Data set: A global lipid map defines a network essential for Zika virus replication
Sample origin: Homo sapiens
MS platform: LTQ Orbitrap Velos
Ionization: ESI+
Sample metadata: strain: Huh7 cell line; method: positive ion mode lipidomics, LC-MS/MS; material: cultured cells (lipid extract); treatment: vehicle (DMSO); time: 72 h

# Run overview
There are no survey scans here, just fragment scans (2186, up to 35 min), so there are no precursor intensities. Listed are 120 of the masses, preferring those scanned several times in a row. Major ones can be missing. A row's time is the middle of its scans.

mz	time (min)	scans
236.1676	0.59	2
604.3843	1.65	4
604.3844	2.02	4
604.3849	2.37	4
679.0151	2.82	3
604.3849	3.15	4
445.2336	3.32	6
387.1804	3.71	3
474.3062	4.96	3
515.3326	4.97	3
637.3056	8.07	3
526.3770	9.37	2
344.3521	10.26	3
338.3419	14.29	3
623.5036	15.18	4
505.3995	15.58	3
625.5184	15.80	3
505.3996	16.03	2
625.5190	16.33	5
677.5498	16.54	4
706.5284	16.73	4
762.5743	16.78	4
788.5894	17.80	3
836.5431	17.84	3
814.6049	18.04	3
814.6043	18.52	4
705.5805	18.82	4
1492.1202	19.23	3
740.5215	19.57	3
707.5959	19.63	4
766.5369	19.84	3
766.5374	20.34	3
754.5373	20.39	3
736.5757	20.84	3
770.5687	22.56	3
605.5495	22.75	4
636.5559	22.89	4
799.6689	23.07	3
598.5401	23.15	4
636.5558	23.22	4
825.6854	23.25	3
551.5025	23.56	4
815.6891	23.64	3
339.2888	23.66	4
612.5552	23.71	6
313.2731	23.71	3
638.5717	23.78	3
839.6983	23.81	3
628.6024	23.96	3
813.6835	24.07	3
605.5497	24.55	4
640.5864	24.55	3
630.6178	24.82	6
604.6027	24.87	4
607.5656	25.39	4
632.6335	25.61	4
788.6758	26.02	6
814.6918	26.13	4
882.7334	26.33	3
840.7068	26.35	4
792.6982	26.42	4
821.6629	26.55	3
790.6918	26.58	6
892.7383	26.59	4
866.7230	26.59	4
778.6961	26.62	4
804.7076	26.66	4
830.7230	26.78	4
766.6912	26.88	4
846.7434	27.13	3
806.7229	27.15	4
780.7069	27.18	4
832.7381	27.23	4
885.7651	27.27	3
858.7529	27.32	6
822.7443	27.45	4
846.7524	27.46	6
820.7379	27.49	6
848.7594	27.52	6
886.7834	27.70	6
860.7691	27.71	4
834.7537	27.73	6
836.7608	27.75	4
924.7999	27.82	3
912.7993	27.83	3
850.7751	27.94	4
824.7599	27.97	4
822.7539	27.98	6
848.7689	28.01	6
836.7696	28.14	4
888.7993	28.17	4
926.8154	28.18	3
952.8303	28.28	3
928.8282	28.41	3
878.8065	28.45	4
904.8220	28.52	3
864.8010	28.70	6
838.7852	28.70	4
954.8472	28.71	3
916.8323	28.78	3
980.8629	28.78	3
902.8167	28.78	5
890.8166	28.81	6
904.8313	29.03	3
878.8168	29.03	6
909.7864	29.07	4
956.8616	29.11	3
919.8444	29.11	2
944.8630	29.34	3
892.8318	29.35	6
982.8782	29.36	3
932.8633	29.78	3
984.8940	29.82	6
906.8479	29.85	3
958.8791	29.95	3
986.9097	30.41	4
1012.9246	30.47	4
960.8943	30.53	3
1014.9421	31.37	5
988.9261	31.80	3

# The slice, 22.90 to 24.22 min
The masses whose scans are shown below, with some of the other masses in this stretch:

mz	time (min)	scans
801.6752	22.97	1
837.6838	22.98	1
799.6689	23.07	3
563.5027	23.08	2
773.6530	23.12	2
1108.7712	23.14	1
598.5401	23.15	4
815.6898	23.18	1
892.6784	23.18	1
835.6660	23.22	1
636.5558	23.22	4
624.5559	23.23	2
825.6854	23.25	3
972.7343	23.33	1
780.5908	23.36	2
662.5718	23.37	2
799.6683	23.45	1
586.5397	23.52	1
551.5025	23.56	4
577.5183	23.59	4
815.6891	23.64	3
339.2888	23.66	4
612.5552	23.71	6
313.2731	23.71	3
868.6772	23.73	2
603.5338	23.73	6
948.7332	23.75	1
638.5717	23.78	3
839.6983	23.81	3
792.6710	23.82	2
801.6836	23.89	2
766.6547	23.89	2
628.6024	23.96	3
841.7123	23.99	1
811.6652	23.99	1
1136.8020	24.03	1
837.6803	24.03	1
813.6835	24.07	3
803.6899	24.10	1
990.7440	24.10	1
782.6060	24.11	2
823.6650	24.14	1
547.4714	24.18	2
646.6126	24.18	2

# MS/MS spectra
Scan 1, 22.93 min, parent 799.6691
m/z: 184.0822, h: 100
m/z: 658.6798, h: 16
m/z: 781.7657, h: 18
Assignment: Ion formula probably C46H92N2O6P+. A better scan would help confirm this.

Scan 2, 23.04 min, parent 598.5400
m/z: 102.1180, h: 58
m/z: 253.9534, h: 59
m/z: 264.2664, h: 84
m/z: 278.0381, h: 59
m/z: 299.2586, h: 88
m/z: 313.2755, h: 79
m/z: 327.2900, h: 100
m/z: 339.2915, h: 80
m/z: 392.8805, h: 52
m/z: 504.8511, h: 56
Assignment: The ion is C36H72NO5+.

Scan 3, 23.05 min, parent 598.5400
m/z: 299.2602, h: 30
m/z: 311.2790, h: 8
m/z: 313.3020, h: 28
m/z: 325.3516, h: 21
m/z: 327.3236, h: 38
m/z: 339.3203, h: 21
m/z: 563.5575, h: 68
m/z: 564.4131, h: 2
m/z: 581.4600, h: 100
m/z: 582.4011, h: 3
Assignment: Ion formula probably C36H72NO5+. Some main peaks are unassigned, so the spectrum may be mixed.

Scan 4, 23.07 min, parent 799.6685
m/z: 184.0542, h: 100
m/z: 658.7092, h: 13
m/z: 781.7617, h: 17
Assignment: Ion formula probably C46H92N2O6P+. A better scan would help confirm this. Some main peaks are unassigned, so the spectrum may be mixed.

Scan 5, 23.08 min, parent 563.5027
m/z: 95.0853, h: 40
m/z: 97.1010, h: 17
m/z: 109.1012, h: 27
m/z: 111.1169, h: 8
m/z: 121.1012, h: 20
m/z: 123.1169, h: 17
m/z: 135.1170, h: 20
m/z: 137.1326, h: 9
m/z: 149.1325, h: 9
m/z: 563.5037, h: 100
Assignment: The ion is C36H67O4+.
Fragment ions:
  563.5037: C36H67O4+ precursor
  149.1325: C11H17+
  137.1326: C10H17+
  135.1170: C10H15+
  123.1169: C9H15+
  121.1012: C9H13+
  111.1169: C8H15+
  109.1012: C8H13+
  97.1010: C7H13+
  95.0853: C7H11+

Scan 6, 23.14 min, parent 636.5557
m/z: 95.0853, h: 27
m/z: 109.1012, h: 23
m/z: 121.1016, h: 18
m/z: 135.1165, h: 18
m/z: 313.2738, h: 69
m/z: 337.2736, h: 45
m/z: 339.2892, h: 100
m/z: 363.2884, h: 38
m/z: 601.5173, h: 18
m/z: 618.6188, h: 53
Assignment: diacylglycerol; DG 36:3; C39H70O5; [M+NH4]+.
Fragment ions:
  601.5173: C39H69O4+ (H2O + NH3 lost)
  363.2884: C23H39O3+
  339.2892: C21H39O3+
  337.2736: C21H37O3+
  313.2738: C19H37O3+
  135.1165: C10H15+
  121.1016: C9H13+
  109.1012: C8H13+
  95.0853: C7H11+

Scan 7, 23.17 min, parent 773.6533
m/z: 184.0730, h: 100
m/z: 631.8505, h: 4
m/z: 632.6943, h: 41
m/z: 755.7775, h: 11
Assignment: Lipid SM 39:1;O2 (C44H89N2O6P, [M+H]+); chains and positions are not fixed.
Fragment ions:
  184.0730: C5H15NO4P+

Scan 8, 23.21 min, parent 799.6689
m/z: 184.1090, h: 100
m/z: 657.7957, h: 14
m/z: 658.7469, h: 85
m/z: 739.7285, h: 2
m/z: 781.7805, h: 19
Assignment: Ion formula probably C46H92N2O6P+. Some main peaks are unassigned, so the spectrum may be mixed.

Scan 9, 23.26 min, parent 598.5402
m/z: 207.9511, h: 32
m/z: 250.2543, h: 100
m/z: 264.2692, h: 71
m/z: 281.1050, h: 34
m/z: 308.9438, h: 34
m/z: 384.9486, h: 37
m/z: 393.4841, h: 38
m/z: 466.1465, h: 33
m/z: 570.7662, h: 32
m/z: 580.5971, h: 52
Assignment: Ion formula probably C36H72NO5+.

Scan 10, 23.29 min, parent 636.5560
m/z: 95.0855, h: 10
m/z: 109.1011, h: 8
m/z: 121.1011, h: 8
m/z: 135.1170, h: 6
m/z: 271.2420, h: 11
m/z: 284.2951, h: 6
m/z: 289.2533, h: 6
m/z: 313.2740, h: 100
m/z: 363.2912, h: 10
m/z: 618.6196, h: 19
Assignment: diacylglycerol; DG 36:3; C39H70O5; [M+NH4]+.
Fragment ions:
  363.2912: C23H39O3+
  313.2740: C19H37O3+
  289.2533: C20H33O+
  284.2951: C18H38NO+
  271.2420: C20H31+
  135.1170: C10H15+
  121.1011: C9H13+
  109.1011: C8H13+
  95.0855: C7H11+

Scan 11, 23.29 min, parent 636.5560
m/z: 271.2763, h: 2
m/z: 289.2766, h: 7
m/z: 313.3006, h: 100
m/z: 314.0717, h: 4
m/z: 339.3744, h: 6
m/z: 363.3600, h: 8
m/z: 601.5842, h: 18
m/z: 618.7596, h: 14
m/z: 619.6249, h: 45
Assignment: The ion is C39H74NO5+. A better scan would help confirm this.

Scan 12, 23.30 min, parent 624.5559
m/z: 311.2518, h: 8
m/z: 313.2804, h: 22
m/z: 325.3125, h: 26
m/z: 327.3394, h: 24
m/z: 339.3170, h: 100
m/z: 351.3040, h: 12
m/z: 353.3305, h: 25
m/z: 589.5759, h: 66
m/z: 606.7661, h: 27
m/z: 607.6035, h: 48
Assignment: Ion formula probably C38H74NO5+. Some main peaks are unassigned, so the spectrum may be mixed.

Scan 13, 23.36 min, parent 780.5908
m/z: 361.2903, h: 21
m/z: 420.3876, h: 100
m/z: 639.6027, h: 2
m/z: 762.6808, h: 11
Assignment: A weak lead: PE 40:3, C45H84NO8P, [M+H-H2O]+.
Fragment ions:
  361.2903: C27H37+

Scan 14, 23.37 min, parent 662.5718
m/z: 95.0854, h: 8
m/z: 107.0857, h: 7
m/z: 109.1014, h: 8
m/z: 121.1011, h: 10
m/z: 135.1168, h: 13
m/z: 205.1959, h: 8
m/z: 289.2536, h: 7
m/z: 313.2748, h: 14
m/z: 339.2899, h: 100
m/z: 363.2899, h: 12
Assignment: Likely formula C41H72O5 ([M+NH4]+, ion C41H76NO5+).
Fragment ions:
  363.2899: C23H39O3+
  339.2899: C21H39O3+
  313.2748: C19H37O3+
  289.2536: C20H33O+
  205.1959: C15H25+
  135.1168: C10H15+
  121.1011: C9H13+
  109.1014: C8H13+
  107.0857: C8H11+
  95.0854: C7H11+

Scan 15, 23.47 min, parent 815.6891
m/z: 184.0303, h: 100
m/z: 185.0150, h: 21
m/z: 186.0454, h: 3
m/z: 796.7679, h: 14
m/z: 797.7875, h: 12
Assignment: A weak lead: SM 42:2;O2, C47H93N2O6P, [M+H]+. The selected precursor is its M+2 isotope peak.

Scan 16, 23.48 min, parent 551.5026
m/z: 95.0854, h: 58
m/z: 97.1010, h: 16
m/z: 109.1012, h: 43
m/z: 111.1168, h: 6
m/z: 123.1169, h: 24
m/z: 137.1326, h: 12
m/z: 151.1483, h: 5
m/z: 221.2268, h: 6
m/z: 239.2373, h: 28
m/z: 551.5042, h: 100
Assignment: The ion is C35H67O4+.
Fragment ions:
  551.5042: C35H67O4+ precursor
  239.2373: C16H31O+
  221.2268: C16H29+
  151.1483: C11H19+
  137.1326: C10H17+
  123.1169: C9H15+
  111.1168: C8H15+
  109.1012: C8H13+
  97.1010: C7H13+
  95.0854: C7H11+

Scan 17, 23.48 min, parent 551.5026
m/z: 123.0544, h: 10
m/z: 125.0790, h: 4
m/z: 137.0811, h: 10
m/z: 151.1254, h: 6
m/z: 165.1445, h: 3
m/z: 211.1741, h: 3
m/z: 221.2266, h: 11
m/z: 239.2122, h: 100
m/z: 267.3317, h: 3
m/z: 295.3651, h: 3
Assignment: The ion is C35H67O4+. A better scan would help confirm this.

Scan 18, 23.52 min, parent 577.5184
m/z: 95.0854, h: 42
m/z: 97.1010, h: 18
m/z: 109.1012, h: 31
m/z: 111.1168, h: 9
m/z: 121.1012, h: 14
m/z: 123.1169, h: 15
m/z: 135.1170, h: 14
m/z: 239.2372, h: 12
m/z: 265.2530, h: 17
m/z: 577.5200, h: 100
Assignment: The ion is C37H69O4+.
Fragment ions:
  577.5200: C37H69O4+ precursor
  265.2530: C18H33O+
  239.2372: C16H31O+
  135.1170: C10H15+
  123.1169: C9H15+
  121.1012: C9H13+
  111.1168: C8H15+
  109.1012: C8H13+
  97.1010: C7H13+
  95.0854: C7H11+

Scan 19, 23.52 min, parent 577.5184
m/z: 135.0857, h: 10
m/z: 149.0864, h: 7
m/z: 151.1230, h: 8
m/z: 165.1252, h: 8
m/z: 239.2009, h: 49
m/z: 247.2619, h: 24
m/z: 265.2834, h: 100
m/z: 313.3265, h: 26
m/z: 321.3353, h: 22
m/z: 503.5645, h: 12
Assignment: The ion is C37H69O4+. A better scan would help confirm this.

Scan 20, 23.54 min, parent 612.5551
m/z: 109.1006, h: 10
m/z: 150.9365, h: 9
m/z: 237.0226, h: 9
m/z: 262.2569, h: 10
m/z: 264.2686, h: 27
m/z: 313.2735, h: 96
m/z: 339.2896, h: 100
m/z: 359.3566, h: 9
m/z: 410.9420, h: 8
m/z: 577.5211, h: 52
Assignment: The ion is C37H74NO5+.
Fragment ions:
  577.5211: C37H69O4+ (H2O + NH3 lost)
  339.2896: C21H39O3+
  313.2735: C19H37O3+
  264.2686: C18H34N+
  109.1006: C8H13+

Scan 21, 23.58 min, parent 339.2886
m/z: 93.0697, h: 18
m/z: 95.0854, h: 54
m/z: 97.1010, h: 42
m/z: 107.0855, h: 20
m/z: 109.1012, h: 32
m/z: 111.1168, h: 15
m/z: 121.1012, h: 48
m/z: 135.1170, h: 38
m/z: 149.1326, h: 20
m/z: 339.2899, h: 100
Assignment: The ion is C21H39O3+.
Fragment ions:
  339.2899: C21H39O3+ precursor
  149.1326: C11H17+
  135.1170: C10H15+
  121.1012: C9H13+
  111.1168: C8H15+
  109.1012: C8H13+
  107.0855: C8H11+
  97.1010: C7H13+
  95.0854: C7H11+
  93.0697: C7H9+

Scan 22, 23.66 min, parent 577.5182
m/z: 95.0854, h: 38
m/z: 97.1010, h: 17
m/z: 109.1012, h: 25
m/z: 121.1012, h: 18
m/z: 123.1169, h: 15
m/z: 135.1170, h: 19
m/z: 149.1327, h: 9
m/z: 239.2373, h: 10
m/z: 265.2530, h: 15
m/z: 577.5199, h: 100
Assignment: The ion is C37H69O4+.
Fragment ions:
  577.5199: C37H69O4+ precursor
  265.2530: C18H33O+
  239.2373: C16H31O+
  149.1327: C11H17+
  135.1170: C10H15+
  123.1169: C9H15+
  121.1012: C9H13+
  109.1012: C8H13+
  97.1010: C7H13+
  95.0854: C7H11+

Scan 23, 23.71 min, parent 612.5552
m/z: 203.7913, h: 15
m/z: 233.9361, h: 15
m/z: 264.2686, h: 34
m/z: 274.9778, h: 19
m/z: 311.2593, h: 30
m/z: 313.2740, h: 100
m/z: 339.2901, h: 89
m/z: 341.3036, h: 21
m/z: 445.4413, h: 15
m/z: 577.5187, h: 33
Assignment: The ion is C37H74NO5+.
Fragment ions:
  577.5187: C37H69O4+ (H2O + NH3 lost)
  341.3036: C21H41O3+
  339.2901: C21H39O3+
  313.2740: C19H37O3+
  311.2593: C19H35O3+
  264.2686: C18H34N+

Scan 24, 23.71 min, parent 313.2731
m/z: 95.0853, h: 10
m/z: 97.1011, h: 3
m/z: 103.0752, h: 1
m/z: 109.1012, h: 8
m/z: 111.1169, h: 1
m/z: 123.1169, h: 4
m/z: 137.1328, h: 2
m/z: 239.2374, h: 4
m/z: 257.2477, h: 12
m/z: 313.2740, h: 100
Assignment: The ion is C19H37O3+. Class: Glycerolipids.
Fragment ions:
  313.2740: C19H37O3+ precursor
  257.2477: C16H33O2+ (C3H4O lost)
  239.2374: C16H31O+ (C3H6O2 lost)
  137.1328: C10H17+
  123.1169: C9H15+
  111.1169: C8H15+
  109.1012: C8H13+
  103.0752: C5H11O2+
  97.1011: C7H13+
  95.0853: C7H11+

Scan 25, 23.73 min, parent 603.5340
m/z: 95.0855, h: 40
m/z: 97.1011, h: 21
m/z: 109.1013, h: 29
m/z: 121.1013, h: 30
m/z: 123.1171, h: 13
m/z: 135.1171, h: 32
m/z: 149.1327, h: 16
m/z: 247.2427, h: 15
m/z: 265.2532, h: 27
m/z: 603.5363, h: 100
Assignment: The ion is C39H71O4+. Class: Glycerolipids.
Fragment ions:
  603.5363: C39H71O4+ precursor
  265.2532: C18H33O+
  247.2427: C18H31+
  149.1327: C11H17+
  135.1171: C10H15+
  123.1171: C9H15+
  121.1013: C9H13+
  109.1013: C8H13+
  97.1011: C7H13+
  95.0855: C7H11+

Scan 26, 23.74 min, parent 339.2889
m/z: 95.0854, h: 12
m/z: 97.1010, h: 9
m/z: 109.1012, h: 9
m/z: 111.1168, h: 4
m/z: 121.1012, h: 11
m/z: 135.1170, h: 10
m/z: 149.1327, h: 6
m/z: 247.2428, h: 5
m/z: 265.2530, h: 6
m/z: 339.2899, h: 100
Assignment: The ion is C21H39O3+.
Fragment ions:
  339.2899: C21H39O3+ precursor
  265.2530: C18H33O+ (C3H6O2 lost)
  247.2428: C18H31+ (C3H8O3 lost)
  149.1327: C11H17+
  135.1170: C10H15+
  121.1012: C9H13+
  111.1168: C8H15+
  109.1012: C8H13+
  97.1010: C7H13+
  95.0854: C7H11+

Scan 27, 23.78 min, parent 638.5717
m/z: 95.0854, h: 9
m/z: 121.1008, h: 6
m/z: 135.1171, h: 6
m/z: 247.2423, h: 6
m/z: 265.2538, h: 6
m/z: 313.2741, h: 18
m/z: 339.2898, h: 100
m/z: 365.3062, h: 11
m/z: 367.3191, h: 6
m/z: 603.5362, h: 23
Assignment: Level 3: DG 18:1_18:1 | C39H72O5 | [M+NH4]+.
Fragment ions:
  603.5362: C39H71O4+ (H2O + NH3 lost)
  365.3062: C23H41O3+
  339.2898: C21H39O3+
  313.2741: C19H37O3+
  265.2538: C18H33O+
  247.2423: C18H31+
  135.1171: C10H15+
  121.1008: C9H13+
  95.0854: C7H11+

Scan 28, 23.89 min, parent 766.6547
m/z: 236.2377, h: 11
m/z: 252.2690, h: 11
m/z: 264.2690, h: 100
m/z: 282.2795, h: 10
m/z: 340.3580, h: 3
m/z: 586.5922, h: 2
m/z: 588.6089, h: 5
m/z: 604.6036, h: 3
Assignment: Likely formula C46H89NO8 ([M+H-H2O]+, ion C46H88NO7+). Class: Sphingolipids.
Fragment ions:
  588.6089: C40H78NO+
  282.2795: C18H36NO+
  264.2690: C18H34N+
  252.2690: C17H34N+
  236.2377: C16H30N+

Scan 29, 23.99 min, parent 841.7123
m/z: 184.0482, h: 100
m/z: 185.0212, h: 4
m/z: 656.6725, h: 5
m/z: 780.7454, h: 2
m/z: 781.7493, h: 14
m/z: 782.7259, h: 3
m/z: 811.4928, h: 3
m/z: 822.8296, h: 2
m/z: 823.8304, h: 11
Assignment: Ion formula probably C49H98N2O6P+. Another ion of the same compound would help confirm this.

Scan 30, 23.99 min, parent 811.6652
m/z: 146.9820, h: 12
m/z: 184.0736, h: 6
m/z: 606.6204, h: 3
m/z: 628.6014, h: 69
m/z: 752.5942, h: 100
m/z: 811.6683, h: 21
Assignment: Likely the lipid SM 40:0;O2 (C45H93N2O6P, [M+Na]+).
Fragment ions:
  811.6683: C45H93N2NaO6P+ precursor
  752.5942: C42H84NNaO6P+ (C3H9N lost)
  146.9820: C2H5NaO4P+

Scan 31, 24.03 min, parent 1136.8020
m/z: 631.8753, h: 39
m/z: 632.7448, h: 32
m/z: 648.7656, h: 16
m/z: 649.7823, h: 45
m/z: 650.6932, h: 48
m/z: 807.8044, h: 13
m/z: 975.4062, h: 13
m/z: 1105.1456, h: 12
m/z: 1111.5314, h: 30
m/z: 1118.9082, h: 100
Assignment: Ion formula probably C60H114NO18+. A better scan would help confirm this.

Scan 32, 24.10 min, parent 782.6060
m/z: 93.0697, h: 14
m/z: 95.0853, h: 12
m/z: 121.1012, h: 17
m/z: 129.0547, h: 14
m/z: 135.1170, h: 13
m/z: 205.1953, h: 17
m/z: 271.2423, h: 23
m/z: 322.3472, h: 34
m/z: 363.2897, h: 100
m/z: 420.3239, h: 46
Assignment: The ion is C45H85NO7P+. Class: Glycerophospholipids.
Fragment ions:
  420.3239: C22H47NO4P+
  363.2897: C23H39O3+
  322.3472: C22H44N+
  271.2423: C20H31+
  205.1953: C15H25+
  135.1170: C10H15+
  129.0547: C6H9O3+
  121.1012: C9H13+
  95.0853: C7H11+
  93.0697: C7H9+

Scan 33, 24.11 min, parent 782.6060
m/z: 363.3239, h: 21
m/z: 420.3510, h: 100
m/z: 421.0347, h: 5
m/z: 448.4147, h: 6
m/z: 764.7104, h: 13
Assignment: Ion formula probably C45H85NO7P+. A better scan would help confirm this.
Fragment ions:
  448.4147: C29H54NO2+

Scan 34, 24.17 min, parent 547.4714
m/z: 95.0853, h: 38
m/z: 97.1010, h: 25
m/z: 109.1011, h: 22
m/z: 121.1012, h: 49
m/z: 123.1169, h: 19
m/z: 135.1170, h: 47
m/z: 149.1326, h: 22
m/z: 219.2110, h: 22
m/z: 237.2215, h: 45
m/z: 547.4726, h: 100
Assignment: Likely formula C35H64O5 ([M+H-H2O]+, ion C35H63O4+).
Fragment ions:
  547.4726: C35H63O4+ precursor
  237.2215: C16H29O+
  219.2110: C16H27+
  149.1326: C11H17+
  135.1170: C10H15+
  123.1169: C9H15+
  121.1012: C9H13+
  109.1011: C8H13+
  97.1010: C7H13+
  95.0853: C7H11+

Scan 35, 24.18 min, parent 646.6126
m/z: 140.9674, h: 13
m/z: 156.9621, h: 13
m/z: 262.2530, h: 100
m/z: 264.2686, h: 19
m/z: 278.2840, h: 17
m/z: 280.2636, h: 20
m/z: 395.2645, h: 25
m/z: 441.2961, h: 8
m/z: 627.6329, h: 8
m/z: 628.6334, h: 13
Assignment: Lipid Cer 42:3;O2 (C42H79NO3, [M+H]+); chains and positions are not fixed.
Fragment ions:
  280.2636: C18H34NO+
  278.2840: C19H36N+
  264.2686: C18H34N+
  262.2530: C18H32N+

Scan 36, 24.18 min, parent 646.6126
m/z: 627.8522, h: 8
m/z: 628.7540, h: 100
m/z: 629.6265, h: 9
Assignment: The ion is C42H80NO3+. A better scan would help confirm this. Some main peaks are unassigned, so the spectrum may be mixed.

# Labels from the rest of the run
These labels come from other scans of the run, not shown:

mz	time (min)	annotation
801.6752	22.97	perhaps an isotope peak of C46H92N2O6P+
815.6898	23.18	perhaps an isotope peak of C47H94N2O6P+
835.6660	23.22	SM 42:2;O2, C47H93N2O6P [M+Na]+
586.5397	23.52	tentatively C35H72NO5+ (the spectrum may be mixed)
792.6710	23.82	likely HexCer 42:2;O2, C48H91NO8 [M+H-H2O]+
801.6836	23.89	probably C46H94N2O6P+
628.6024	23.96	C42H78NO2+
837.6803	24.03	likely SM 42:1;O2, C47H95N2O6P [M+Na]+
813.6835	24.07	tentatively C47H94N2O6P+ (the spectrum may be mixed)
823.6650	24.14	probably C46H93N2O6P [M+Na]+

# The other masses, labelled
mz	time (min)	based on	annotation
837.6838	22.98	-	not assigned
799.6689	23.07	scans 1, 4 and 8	tentatively C46H92N2O6P+
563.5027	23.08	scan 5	C36H67O4+
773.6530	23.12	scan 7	SM 39:1;O2, C44H89N2O6P [M+H]+
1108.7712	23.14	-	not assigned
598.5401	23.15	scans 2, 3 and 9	probably C36H72NO5+
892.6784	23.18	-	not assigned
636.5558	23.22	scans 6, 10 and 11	DG 36:3, C39H70O5 [M+NH4]+
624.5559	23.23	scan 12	tentatively C38H74NO5+ (the spectrum may be mixed)
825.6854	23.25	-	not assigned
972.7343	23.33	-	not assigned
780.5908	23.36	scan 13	tentatively PE 40:3, C45H84NO8P [M+H-H2O]+
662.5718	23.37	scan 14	probably C41H72O5 [M+NH4]+
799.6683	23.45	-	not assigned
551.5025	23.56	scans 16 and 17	C35H67O4+
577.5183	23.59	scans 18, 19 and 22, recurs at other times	C37H69O4+ (perhaps background, or a peak's tail)
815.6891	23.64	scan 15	perhaps an isotope peak of C47H94N2O6P+
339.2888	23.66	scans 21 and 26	C21H39O3+
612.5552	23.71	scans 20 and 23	C37H74NO5+
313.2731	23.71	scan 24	C19H37O3+
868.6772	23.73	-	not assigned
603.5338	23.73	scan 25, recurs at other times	C39H71O4+ (perhaps background, or a peak's tail)
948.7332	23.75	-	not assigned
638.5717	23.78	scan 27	DG 18:1_18:1, C39H72O5 [M+NH4]+
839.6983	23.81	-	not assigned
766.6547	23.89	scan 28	probably C46H89NO8 [M+H-H2O]+
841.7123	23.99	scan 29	tentatively C49H98N2O6P+
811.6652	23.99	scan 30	likely SM 40:0;O2, C45H93N2O6P [M+Na]+
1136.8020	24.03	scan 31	tentatively C60H114NO18+
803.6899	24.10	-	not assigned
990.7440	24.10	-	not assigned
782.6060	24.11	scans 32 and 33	C45H85NO7P+
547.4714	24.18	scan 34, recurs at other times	probably C35H64O5 [M+H-H2O]+ (perhaps background, or a peak's tail)
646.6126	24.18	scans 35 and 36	Cer 42:3;O2, C42H79NO3 [M+H]+